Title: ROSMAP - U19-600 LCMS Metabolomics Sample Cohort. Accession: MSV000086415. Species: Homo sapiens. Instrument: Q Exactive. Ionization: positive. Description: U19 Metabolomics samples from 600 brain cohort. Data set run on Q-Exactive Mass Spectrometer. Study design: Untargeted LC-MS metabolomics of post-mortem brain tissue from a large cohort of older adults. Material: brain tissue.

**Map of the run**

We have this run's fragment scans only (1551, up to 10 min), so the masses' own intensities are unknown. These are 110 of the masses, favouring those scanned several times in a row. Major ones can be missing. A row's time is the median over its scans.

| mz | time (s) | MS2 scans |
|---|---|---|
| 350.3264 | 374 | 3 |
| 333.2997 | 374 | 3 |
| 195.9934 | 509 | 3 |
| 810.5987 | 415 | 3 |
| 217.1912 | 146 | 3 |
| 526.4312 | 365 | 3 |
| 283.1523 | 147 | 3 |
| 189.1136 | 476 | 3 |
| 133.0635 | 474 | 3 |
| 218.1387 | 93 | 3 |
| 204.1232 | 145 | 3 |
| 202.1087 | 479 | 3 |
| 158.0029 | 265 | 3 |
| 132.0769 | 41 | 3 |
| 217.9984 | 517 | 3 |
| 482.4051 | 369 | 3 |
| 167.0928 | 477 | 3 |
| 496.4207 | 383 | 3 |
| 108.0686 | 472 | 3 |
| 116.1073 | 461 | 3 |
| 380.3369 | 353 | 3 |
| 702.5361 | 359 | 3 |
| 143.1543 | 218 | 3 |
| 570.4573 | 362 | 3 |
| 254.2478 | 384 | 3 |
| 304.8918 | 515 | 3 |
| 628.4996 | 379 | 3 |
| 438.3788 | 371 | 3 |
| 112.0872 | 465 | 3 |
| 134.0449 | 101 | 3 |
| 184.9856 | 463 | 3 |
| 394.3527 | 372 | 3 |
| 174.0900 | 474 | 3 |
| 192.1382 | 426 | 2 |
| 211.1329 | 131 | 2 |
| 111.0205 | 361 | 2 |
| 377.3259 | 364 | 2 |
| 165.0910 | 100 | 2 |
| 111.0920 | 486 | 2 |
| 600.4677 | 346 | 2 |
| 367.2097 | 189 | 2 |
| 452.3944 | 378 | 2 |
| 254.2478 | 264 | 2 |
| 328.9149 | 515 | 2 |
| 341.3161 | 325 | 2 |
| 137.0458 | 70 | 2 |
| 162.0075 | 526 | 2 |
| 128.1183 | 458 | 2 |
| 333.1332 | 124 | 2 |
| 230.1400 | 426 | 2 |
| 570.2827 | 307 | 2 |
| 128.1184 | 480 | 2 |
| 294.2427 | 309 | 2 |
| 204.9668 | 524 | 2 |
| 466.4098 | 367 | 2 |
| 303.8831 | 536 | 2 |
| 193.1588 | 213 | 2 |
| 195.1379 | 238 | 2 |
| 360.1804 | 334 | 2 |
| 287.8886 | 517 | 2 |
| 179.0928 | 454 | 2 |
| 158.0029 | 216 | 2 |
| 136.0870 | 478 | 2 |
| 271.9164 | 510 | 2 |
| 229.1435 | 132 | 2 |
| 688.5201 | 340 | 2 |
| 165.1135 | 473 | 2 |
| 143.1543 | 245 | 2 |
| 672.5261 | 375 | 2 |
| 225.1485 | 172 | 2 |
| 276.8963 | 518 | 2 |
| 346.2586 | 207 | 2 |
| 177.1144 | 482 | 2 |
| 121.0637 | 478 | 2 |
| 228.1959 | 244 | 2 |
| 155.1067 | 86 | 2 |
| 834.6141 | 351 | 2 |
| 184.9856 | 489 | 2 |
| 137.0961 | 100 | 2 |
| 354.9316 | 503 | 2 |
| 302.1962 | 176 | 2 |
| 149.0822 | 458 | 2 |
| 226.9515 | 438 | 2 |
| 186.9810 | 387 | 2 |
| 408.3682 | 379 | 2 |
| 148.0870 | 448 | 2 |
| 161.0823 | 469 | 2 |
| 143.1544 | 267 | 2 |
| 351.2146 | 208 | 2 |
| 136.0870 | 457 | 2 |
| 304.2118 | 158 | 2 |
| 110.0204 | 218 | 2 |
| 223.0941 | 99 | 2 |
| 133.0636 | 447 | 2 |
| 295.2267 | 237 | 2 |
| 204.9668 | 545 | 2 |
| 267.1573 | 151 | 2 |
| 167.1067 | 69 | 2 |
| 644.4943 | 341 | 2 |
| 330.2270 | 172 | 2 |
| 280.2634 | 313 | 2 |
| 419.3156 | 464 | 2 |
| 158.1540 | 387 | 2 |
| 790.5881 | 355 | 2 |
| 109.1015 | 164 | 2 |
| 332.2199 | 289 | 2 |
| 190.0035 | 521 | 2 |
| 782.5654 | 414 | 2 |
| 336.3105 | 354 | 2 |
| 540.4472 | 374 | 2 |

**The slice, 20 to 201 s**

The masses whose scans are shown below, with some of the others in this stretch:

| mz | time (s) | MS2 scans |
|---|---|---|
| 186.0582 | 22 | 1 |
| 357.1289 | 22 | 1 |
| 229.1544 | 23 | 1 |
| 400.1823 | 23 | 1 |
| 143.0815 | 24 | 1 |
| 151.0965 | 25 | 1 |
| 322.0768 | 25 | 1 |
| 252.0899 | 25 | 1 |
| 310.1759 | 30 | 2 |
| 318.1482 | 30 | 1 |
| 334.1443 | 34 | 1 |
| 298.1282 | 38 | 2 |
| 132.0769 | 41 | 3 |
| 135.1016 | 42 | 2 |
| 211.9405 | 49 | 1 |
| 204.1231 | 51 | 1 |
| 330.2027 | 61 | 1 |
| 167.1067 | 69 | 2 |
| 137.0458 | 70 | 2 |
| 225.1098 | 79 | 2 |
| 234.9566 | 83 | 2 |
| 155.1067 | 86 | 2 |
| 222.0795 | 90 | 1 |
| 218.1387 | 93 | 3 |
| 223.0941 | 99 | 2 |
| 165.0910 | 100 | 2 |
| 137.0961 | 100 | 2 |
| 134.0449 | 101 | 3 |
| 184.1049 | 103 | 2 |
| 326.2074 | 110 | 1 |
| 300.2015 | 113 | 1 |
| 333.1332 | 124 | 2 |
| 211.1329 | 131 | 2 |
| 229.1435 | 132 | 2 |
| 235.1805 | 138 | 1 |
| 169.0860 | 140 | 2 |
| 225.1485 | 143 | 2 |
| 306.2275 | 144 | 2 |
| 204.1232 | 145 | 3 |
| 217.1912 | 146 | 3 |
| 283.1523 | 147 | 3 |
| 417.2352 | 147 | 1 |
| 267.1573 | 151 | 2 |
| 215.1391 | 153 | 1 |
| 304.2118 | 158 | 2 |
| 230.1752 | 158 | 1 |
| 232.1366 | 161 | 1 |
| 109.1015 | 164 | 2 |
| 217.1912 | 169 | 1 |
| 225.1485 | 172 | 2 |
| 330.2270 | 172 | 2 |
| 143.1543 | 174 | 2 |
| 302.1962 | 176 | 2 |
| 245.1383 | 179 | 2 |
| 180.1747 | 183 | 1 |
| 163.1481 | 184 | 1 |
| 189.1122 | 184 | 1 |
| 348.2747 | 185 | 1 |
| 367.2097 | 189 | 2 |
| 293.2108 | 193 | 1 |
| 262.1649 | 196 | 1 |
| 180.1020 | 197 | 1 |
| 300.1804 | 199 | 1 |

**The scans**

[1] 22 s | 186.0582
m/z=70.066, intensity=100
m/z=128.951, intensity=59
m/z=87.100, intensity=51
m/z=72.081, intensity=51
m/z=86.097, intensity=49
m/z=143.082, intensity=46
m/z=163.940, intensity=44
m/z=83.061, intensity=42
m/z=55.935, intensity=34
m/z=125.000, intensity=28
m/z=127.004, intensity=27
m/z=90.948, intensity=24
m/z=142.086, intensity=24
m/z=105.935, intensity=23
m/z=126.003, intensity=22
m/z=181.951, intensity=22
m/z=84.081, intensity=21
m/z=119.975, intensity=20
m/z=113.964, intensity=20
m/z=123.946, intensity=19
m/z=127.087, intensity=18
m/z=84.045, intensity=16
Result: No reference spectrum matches. Formula: undetermined. Fragments with one fitting formula: 84.081 C5H10N+, 84.045 C4H6NO+, 72.081 C4H10N+.

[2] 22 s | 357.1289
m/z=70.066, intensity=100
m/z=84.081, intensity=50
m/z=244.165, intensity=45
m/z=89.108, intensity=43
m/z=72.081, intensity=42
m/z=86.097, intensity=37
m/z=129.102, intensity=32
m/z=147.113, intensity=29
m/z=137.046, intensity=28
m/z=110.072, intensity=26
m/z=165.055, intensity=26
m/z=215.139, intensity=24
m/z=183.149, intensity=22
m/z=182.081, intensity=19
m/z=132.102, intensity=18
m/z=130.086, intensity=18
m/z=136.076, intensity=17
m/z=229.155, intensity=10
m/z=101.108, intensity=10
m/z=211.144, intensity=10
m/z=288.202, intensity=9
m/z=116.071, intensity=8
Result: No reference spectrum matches. Formula: undetermined. Fragments with one fitting formula: 147.113 C6H15N2O2+, 137.046 C5H5N4O+, 136.076 C8H10NO+, 132.102 C6H14NO2+, 130.086 C6H12NO2+, 129.102 C6H13N2O+, 116.071 C5H10NO2+, 110.072 C5H8N3+, 101.108 C5H13N2+, 89.108 C4H13N2+, 86.097 C5H12N+, 84.081 C5H10N+.

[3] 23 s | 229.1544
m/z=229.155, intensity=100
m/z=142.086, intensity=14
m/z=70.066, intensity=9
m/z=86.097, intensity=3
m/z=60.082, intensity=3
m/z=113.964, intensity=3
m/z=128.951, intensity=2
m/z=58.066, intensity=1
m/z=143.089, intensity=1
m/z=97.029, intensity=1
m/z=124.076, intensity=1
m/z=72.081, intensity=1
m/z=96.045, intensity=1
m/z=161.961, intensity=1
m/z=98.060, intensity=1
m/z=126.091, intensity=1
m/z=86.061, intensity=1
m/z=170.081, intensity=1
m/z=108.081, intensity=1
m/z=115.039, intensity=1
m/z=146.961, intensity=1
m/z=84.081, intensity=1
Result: Tentative composition C11H21N2O3+.
Fragment ions:
229.155 C11H21N2O3+ precursor
170.081 C8H12NO3+ (loss of C3H9N)
142.086 C7H12NO2+ (loss of C4H9NO)
126.091 C7H12NO+
124.076 C7H10NO+
115.039 C5H7O3+
108.081 C7H10N+
98.060 C5H8NO+
97.029 C5H5O2+
96.045 C5H6NO+
86.097 C5H12N+
86.061 C4H8NO+
84.081 C5H10N+
72.081 C4H10N+
70.066 C4H8N+
60.082 C3H10N+
58.066 C3H8N+

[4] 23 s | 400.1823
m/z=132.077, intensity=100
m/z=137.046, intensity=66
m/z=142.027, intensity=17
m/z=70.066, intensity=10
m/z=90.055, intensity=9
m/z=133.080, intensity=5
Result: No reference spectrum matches. Formula: undetermined. Fragments with one fitting formula: 137.046 C5H5N4O+, 90.055 C3H8NO2+.

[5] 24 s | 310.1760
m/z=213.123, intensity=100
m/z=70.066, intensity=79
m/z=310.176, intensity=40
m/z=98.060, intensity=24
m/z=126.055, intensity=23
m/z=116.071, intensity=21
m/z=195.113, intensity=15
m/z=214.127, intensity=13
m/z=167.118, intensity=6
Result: Likely Pro-Pro-Pro, O=C(O)C1CCCN1C(=O)C1CCCN1C(=O)C1CCCN1 or a close isomer (C15H23N3O4, [M+H]+). Class: Polypeptides.
Fragment ions:
310.176 C15H24N3O4+ precursor
213.123 C10H17N2O3+ (loss of C5H7NO)
195.113 C10H15N2O2+
167.118 C9H15N2O+
126.055 C6H8NO2+
116.071 C5H10NO2+
98.060 C5H8NO+
70.066 C4H8N+

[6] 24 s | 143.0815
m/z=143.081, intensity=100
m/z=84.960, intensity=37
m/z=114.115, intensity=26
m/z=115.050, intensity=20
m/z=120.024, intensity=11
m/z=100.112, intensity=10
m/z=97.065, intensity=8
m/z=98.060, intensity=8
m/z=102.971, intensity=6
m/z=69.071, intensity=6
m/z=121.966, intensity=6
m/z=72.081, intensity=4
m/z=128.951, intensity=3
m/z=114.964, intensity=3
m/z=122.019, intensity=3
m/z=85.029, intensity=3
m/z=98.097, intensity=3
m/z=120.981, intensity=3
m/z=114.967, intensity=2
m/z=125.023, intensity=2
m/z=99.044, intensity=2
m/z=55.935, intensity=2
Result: C6H11N2O2+; most likely C6H10N2O2 as [M+H]+. No structure assigned.

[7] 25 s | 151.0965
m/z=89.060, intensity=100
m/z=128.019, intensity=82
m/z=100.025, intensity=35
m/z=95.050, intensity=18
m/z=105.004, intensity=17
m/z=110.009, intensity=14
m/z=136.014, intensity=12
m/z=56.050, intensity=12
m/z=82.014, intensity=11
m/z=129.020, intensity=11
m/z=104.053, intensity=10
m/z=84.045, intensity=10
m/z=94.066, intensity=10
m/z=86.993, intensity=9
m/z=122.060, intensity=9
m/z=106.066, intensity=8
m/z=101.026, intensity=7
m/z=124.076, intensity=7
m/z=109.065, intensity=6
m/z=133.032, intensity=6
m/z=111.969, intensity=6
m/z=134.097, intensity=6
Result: [M+H]+ of C6H14O4, probably Triethylene glycol, OCCOCCOCCO. Much of the strong signal is not assigned to this ion.

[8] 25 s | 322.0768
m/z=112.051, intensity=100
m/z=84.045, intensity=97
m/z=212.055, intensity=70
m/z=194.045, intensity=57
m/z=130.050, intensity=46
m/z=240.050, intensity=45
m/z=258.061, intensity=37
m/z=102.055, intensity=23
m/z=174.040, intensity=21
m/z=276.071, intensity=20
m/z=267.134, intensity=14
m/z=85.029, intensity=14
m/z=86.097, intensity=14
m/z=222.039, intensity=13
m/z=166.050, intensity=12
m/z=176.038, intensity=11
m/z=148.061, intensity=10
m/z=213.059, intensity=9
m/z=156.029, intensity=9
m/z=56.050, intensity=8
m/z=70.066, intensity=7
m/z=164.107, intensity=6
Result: C11H16NO10+; most likely C11H15NO10 as [M+H]+. No structure assigned. Class: Carboxylic acids and derivatives.
Fragment ions:
276.071 C10H14NO8+ (loss of CH2O2)
258.061 C10H12NO7+ (loss of CH2O2 + H2O)
240.050 C10H10NO6+
212.055 C9H10NO5+
194.045 C9H8NO4+
174.040 C6H8NO5+
166.050 C8H8NO3+
156.029 C6H6NO4+
148.061 C5H10NO4+
130.050 C5H8NO3+
102.055 C4H8NO2+
86.097 C5H12N+
85.029 C4H5O2+
84.045 C4H6NO+
70.066 C4H8N+
56.050 C3H6N+

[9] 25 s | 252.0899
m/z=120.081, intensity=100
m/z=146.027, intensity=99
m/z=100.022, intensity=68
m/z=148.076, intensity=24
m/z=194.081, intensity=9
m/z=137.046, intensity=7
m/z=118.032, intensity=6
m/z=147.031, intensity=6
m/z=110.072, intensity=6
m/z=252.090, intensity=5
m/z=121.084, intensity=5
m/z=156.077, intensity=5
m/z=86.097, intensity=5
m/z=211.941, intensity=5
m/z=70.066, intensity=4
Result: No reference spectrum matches. Tentative formulas, best first: C9H18NO5S+, score 0.77. If right, neutral C9H17NO5S, [M+H]+. If C9H18NO5S+: assigned ions: 148.076 C9H10NO+, 146.027 C5H8NO2S+, 120.081 C8H10N+, 118.032 C4H8NOS+, 100.022 C4H6NS+, 86.097 C5H12N+, 70.066 C4H8N+.

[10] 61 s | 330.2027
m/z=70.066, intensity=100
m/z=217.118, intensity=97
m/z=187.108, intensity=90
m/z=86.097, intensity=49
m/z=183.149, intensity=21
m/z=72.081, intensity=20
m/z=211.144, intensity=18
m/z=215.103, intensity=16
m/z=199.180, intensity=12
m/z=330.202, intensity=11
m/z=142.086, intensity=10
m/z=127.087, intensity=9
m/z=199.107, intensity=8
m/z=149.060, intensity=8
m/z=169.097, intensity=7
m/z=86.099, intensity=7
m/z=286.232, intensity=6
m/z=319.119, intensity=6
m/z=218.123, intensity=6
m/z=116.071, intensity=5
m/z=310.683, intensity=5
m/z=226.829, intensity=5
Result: [M+H]+ of C15H27N3O5; a weak lead is Ile-Pro-Thr, CCC(C)C(N)C(=O)N1CCCC1C(=O)NC(C(=O)O)C(C)O or something close to it. Class: Carboxylic acids and derivatives.
Fragment ions:
330.202 C15H28N3O5+ precursor
217.118 C9H17N2O4+
215.103 C9H15N2O4+
211.144 C11H19N2O2+
199.180 C11H23N2O+
199.107 C9H15N2O3+
187.108 C8H15N2O3+
183.149 C10H19N2O+
169.097 C8H13N2O2+
149.060 C9H9O2+
142.086 C7H12NO2+
127.087 C6H11N2O+
116.071 C5H10NO2+
86.097 C5H12N+
72.081 C4H10N+
70.066 C4H8N+

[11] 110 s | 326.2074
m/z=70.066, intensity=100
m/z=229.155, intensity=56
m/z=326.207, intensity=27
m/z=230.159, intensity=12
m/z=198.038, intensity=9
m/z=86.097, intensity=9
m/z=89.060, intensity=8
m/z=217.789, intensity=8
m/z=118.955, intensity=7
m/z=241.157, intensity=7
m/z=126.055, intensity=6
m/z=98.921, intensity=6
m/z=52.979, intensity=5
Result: [M+H]+ of C16H27N3O4; a weak lead is Pro-Pro-Ile, CCC(C)C(NC(=O)C1CCCN1C(=O)C1CCCN1)C(=O)O or something close to it.
Candidates for C16H27N3O4 [M+H]+, with the chance of each:
9% Pro-Pro-Ile, CCC(C)C(NC(=O)C1CCCN1C(=O)C1CCCN1)C(=O)O
8% Pro-Pro-Leu, CC(C)CC(NC(=O)C1CCCN1C(=O)C1CCCN1)C(=O)O
83% other
Fragment ions:
326.207 C16H28N3O4+ precursor
229.155 C11H21N2O3+ (loss of C5H7NO)
126.055 C6H8NO2+
86.097 C5H12N+
70.066 C4H8N+

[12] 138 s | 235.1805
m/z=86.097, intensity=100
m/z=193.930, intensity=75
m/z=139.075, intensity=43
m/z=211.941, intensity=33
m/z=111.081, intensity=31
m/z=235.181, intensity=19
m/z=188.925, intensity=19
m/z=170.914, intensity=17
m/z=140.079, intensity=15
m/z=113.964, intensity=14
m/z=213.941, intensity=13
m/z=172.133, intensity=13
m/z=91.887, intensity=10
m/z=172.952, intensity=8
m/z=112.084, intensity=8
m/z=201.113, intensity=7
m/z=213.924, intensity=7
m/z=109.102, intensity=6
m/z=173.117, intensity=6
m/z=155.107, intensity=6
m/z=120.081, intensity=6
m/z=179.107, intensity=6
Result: C14H23N2O+; most likely C14H22N2O as [M+H]+. No structure assigned. Much of the strong signal is not assigned to this ion.

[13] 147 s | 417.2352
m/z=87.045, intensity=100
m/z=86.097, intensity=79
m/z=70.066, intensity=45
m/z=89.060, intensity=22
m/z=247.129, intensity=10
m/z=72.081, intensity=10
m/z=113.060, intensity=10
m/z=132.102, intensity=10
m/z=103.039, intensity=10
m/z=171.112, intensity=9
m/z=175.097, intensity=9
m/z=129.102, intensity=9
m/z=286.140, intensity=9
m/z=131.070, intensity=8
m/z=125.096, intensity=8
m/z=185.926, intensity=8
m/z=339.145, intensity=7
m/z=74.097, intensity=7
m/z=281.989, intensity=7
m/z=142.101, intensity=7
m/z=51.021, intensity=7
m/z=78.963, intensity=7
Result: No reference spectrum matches. Formula: undetermined. Fragments with one fitting formula: 132.102 C6H14NO2+, 129.102 C6H13N2O+, 113.060 C6H9O2+, 103.039 C4H7O3+, 89.060 C4H9O2+, 87.045 C4H7O2+, 86.097 C5H12N+, 72.081 C4H10N+.

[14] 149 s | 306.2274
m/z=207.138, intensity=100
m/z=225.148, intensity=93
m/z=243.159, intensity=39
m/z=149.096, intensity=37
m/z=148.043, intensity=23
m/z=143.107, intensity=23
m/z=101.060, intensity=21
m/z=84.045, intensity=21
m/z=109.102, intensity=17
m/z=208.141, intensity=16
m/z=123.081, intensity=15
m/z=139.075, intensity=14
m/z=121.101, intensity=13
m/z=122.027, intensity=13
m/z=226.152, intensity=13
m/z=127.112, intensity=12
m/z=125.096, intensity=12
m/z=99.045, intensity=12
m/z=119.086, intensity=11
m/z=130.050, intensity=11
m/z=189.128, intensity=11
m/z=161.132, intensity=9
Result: The ion is C15H32NO5+.
Fragment ions:
243.159 C13H23O4+
225.148 C13H21O3+
207.138 C13H19O2+
189.128 C13H17O+
161.132 C12H17+
149.096 C10H13O+
143.107 C8H15O2+
139.075 C8H11O2+
127.112 C8H15O+
125.096 C8H13O+
123.081 C8H11O+
121.101 C9H13+
119.086 C9H11+
109.102 C8H13+
101.060 C5H9O2+
99.045 C5H7O2+

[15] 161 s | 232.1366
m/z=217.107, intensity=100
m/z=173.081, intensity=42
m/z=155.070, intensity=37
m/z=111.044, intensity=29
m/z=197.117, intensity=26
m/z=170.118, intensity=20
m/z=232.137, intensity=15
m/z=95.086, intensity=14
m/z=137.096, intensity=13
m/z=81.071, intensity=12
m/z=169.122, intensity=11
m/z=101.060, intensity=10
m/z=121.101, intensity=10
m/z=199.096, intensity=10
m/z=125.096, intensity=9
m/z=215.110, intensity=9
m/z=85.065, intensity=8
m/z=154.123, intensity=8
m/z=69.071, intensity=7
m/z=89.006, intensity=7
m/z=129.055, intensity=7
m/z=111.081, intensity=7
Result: Tentative composition C11H22NO2S+. A better scan would help confirm this. Much of the strong signal is not assigned to this ion.

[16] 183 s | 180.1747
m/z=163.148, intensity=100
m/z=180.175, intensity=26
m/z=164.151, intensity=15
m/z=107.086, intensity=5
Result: The ion is C12H22N+. Class: Organonitrogen compounds.
Fragment ions:
180.175 C12H22N+ precursor
163.148 C12H19+ (loss of NH3)
107.086 C8H11+ (loss of C4H11N)

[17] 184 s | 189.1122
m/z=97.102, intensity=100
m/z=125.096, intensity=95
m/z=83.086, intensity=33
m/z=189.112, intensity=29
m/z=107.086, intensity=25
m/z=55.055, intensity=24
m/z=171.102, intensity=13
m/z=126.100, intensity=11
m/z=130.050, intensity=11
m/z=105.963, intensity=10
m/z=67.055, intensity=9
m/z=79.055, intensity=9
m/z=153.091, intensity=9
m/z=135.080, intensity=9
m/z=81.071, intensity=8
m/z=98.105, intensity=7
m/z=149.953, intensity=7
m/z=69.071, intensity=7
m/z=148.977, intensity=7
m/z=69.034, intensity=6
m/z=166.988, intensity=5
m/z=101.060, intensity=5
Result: C9H17O4+; most likely C9H16O4 as [M+H]+. No structure assigned. Class: Fatty Acyls.
Candidates for C9H16O4 [M+H]+, with the chance of each:
50% Azelaic acid, O=C(O)CCCCCCCC(=O)O
3% 3-ethylheptanedioic acid, CCC(CCCC(=O)O)CC(=O)O
3% 3,4-dimethylheptanedioic acid, CC(CCC(=O)O)C(C)CC(=O)O
44% other
Fragment ions:
189.112 C9H17O4+ precursor
171.102 C9H15O3+ (loss of H2O)
153.091 C9H13O2+ (loss of 2 H2O)
135.080 C9H11O+ (loss of 3 H2O)
125.096 C8H13O+ (loss of CH2O2 + H2O)
107.086 C8H11+
101.060 C5H9O2+ (loss of C4H8O2)
97.102 C7H13+ (loss of C2H4O4)
83.086 C6H11+
81.071 C6H9+
79.055 C6H7+
69.071 C5H9+
69.034 C4H5O+
67.055 C5H7+
55.055 C4H7+

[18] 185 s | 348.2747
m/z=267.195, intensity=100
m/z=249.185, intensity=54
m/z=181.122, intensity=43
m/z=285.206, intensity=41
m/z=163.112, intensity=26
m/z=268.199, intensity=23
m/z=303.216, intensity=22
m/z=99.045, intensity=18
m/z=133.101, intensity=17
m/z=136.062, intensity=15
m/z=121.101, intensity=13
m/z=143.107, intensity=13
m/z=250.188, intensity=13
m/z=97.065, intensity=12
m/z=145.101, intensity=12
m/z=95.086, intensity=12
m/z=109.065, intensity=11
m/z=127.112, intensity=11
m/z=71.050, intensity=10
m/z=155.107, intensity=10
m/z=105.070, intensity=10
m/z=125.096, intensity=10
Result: C18H38NO5+; most likely C18H34O5 as [M+NH4]+. No structure assigned.
Fragment ions:
285.206 C16H29O4+
267.195 C16H27O3+
249.185 C16H25O2+
181.122 C11H17O2+
163.112 C11H15O+
155.107 C9H15O2+
145.101 C11H13+
143.107 C8H15O2+
133.101 C10H13+
127.112 C8H15O+
125.096 C8H13O+
121.101 C9H13+
109.065 C7H9O+
105.070 C8H9+
99.045 C5H7O2+
97.065 C6H9O+
95.086 C7H11+
71.050 C4H7O+

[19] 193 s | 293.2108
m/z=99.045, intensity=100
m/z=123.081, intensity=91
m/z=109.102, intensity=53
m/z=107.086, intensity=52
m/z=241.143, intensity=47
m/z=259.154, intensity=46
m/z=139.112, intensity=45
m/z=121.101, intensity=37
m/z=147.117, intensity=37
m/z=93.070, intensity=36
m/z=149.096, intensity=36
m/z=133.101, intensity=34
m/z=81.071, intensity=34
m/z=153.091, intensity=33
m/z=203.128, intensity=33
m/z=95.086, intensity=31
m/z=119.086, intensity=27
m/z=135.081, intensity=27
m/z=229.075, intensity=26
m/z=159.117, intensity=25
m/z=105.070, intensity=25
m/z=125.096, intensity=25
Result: The ion is C18H29O3+.
Fragment ions:
159.117 C12H15+
153.091 C9H13O2+
149.096 C10H13O+
147.117 C11H15+
139.112 C9H15O+
135.081 C9H11O+
133.101 C10H13+
125.096 C8H13O+
123.081 C8H11O+
121.101 C9H13+
119.086 C9H11+
109.102 C8H13+
107.086 C8H11+
105.070 C8H9+
99.045 C5H7O2+
95.086 C7H11+
93.070 C7H9+
81.071 C6H9+

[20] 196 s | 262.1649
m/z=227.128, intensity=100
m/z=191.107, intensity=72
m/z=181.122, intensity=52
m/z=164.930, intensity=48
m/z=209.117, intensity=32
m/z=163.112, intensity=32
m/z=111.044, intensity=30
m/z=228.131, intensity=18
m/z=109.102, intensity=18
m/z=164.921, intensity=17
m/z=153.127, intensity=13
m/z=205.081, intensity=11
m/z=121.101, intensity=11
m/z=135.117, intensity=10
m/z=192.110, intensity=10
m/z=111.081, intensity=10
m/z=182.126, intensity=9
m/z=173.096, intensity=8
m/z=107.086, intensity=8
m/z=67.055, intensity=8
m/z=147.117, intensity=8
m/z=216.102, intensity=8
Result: C12H24NO5+; most likely C12H20O5 as [M+NH4]+. No structure assigned.
Fragment ions:
227.128 C12H19O4+ (loss of H2O + NH3)
209.117 C12H17O3+ (loss of 2 H2O + NH3)
191.107 C12H15O2+
181.122 C11H17O2+
173.096 C12H13O+
163.112 C11H15O+
153.127 C10H17O+
147.117 C11H15+
135.117 C10H15+
121.101 C9H13+
111.081 C7H11O+
111.044 C6H7O2+
109.102 C8H13+
107.086 C8H11+
67.055 C5H7+

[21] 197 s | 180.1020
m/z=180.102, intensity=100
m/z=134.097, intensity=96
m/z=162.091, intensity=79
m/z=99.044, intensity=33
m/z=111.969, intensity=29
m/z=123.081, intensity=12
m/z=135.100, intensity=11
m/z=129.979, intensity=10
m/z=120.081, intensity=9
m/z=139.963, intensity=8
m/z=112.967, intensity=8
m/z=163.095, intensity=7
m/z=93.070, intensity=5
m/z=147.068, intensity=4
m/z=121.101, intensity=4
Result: C10H14NO2+; most likely C10H13NO2 as [M+H]+. No structure assigned.
Fragment ions:
180.102 C10H14NO2+ precursor
162.091 C10H12NO+ (loss of H2O)
134.097 C9H12N+ (loss of CH2O2)
123.081 C8H11O+ (loss of C2H3NO)
121.101 C9H13+ (loss of CHNO2)
120.081 C8H10N+ (loss of C2H4O2)
99.044 C5H7O2+ (loss of C5H7N)
93.070 C7H9+ (loss of C3H5NO2)

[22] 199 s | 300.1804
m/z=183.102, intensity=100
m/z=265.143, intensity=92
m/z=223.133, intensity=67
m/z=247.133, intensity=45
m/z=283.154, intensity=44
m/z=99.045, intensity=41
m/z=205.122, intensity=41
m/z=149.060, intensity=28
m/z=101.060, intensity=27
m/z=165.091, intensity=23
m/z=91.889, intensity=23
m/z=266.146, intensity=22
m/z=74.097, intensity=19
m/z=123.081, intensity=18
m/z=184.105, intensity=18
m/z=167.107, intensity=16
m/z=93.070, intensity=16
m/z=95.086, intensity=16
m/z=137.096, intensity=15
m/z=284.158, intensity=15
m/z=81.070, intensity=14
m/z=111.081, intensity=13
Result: C15H26NO5+; most likely C15H22O5 as [M+NH4]+. No structure assigned.
Candidates for C15H22O5 [M+NH4]+, with the chance of each:
6% artemisinin, CC1CCC2C(C)C(=O)OC3OC4(C)CCC1C32OO4
5% 3,4-dimethyl-5-carboxyethyl-2-furanhexanoic acid, Cc1c(CCCCCC(=O)O)oc(CCC(=O)O)c1C
4% CC1CCC23OOC(C)(O2)C2OC3(C1)C(C)C(=O)C2C
4% 4,4-bis(2-oxopropyl)nonane-2,5,8-trione, CC(=O)CCC(=O)C(CC(C)=O)(CC(C)=O)CC(C)=O
81% other
Fragment ions:
283.154 C15H23O5+ (loss of NH3)
265.143 C15H21O4+ (loss of H2O + NH3)
247.133 C15H19O3+ (loss of 2 H2O + NH3)
223.133 C13H19O3+ (loss of C2H7NO2)
205.122 C13H17O2+
183.102 C10H15O3+
167.107 C10H15O2+
165.091 C10H13O2+
149.060 C9H9O2+
137.096 C9H13O+
123.081 C8H11O+
111.081 C7H11O+
101.060 C5H9O2+
99.045 C5H7O2+
95.086 C7H11+
93.070 C7H9+
81.070 C6H9+

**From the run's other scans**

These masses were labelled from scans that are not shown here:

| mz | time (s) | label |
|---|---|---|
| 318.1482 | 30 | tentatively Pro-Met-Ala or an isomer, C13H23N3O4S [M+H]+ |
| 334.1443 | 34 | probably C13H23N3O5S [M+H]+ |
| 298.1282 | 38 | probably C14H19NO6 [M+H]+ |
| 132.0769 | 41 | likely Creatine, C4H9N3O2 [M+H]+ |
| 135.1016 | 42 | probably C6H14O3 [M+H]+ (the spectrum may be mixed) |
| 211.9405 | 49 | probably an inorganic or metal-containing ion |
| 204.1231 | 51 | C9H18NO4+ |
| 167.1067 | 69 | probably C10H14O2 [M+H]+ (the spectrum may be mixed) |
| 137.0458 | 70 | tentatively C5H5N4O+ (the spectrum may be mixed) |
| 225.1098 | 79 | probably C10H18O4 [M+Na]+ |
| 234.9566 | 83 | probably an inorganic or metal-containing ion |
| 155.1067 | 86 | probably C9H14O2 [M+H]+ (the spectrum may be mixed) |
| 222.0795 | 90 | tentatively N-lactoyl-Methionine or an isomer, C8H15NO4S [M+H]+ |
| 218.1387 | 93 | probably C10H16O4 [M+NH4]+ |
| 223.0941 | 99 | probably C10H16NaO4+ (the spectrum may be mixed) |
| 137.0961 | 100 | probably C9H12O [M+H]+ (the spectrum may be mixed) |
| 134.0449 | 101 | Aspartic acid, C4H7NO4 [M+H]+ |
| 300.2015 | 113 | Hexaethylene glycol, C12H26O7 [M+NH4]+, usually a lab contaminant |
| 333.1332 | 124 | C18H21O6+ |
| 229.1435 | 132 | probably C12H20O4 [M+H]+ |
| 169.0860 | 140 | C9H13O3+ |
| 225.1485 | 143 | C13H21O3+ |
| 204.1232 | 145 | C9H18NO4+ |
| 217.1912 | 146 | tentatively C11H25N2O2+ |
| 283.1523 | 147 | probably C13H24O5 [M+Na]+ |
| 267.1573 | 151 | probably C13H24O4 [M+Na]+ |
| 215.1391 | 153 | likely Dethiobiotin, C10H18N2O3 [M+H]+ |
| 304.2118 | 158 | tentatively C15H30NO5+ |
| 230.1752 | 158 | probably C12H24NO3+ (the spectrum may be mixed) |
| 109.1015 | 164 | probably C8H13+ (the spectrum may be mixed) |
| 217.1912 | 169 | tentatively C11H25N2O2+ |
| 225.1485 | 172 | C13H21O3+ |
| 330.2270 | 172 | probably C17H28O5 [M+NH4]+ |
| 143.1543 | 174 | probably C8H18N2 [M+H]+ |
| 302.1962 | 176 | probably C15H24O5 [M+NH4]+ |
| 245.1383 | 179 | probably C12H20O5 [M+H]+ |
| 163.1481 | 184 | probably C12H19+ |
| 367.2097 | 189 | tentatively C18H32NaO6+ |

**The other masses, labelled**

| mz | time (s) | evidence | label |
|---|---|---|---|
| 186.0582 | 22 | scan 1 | unlabelled |
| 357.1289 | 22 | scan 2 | unlabelled |
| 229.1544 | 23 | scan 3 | tentatively C11H21N2O3+ |
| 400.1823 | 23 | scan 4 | unlabelled |
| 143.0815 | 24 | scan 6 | probably C6H10N2O2 [M+H]+ |
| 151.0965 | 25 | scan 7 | likely Triethylene glycol, C6H14O4 [M+H]+ (the spectrum may be mixed), usually a lab contaminant |
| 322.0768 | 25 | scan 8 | probably C11H15NO10 [M+H]+ |
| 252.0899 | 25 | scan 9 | unlabelled |
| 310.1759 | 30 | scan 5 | likely Pro-Pro-Pro or an isomer, C15H23N3O4 [M+H]+ |
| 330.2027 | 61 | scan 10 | tentatively Ile-Pro-Thr or an isomer, C15H27N3O5 [M+H]+ |
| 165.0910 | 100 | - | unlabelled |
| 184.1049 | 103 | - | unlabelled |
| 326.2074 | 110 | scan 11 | tentatively Pro-Pro-Ile or an isomer, C16H27N3O4 [M+H]+ |
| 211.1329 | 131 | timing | probably [M+H-H2O]+ of the molecule that gives 229.1435 (C12H20O4) |
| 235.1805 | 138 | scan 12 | probably C14H22N2O [M+H]+ (the spectrum may be mixed) |
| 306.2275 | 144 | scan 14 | C15H32NO5+ |
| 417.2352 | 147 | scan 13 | unlabelled |
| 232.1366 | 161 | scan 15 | tentatively C11H22NO2S+ (the spectrum may be mixed) |
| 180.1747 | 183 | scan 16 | C12H22N+ |
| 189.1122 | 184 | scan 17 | probably C9H16O4 [M+H]+ |
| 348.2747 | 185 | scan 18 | probably C18H34O5 [M+NH4]+ |
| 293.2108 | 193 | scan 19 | C18H29O3+ |
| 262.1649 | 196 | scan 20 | probably C12H20O5 [M+NH4]+ |
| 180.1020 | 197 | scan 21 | probably C10H13NO2 [M+H]+ |
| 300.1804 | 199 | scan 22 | probably C15H22O5 [M+NH4]+ |

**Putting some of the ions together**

- At 132 s, 2 masses probably come from one molecule, C12H20O4: 229.1435 [M+H]+ and 211.1329 [M+H-H2O]+.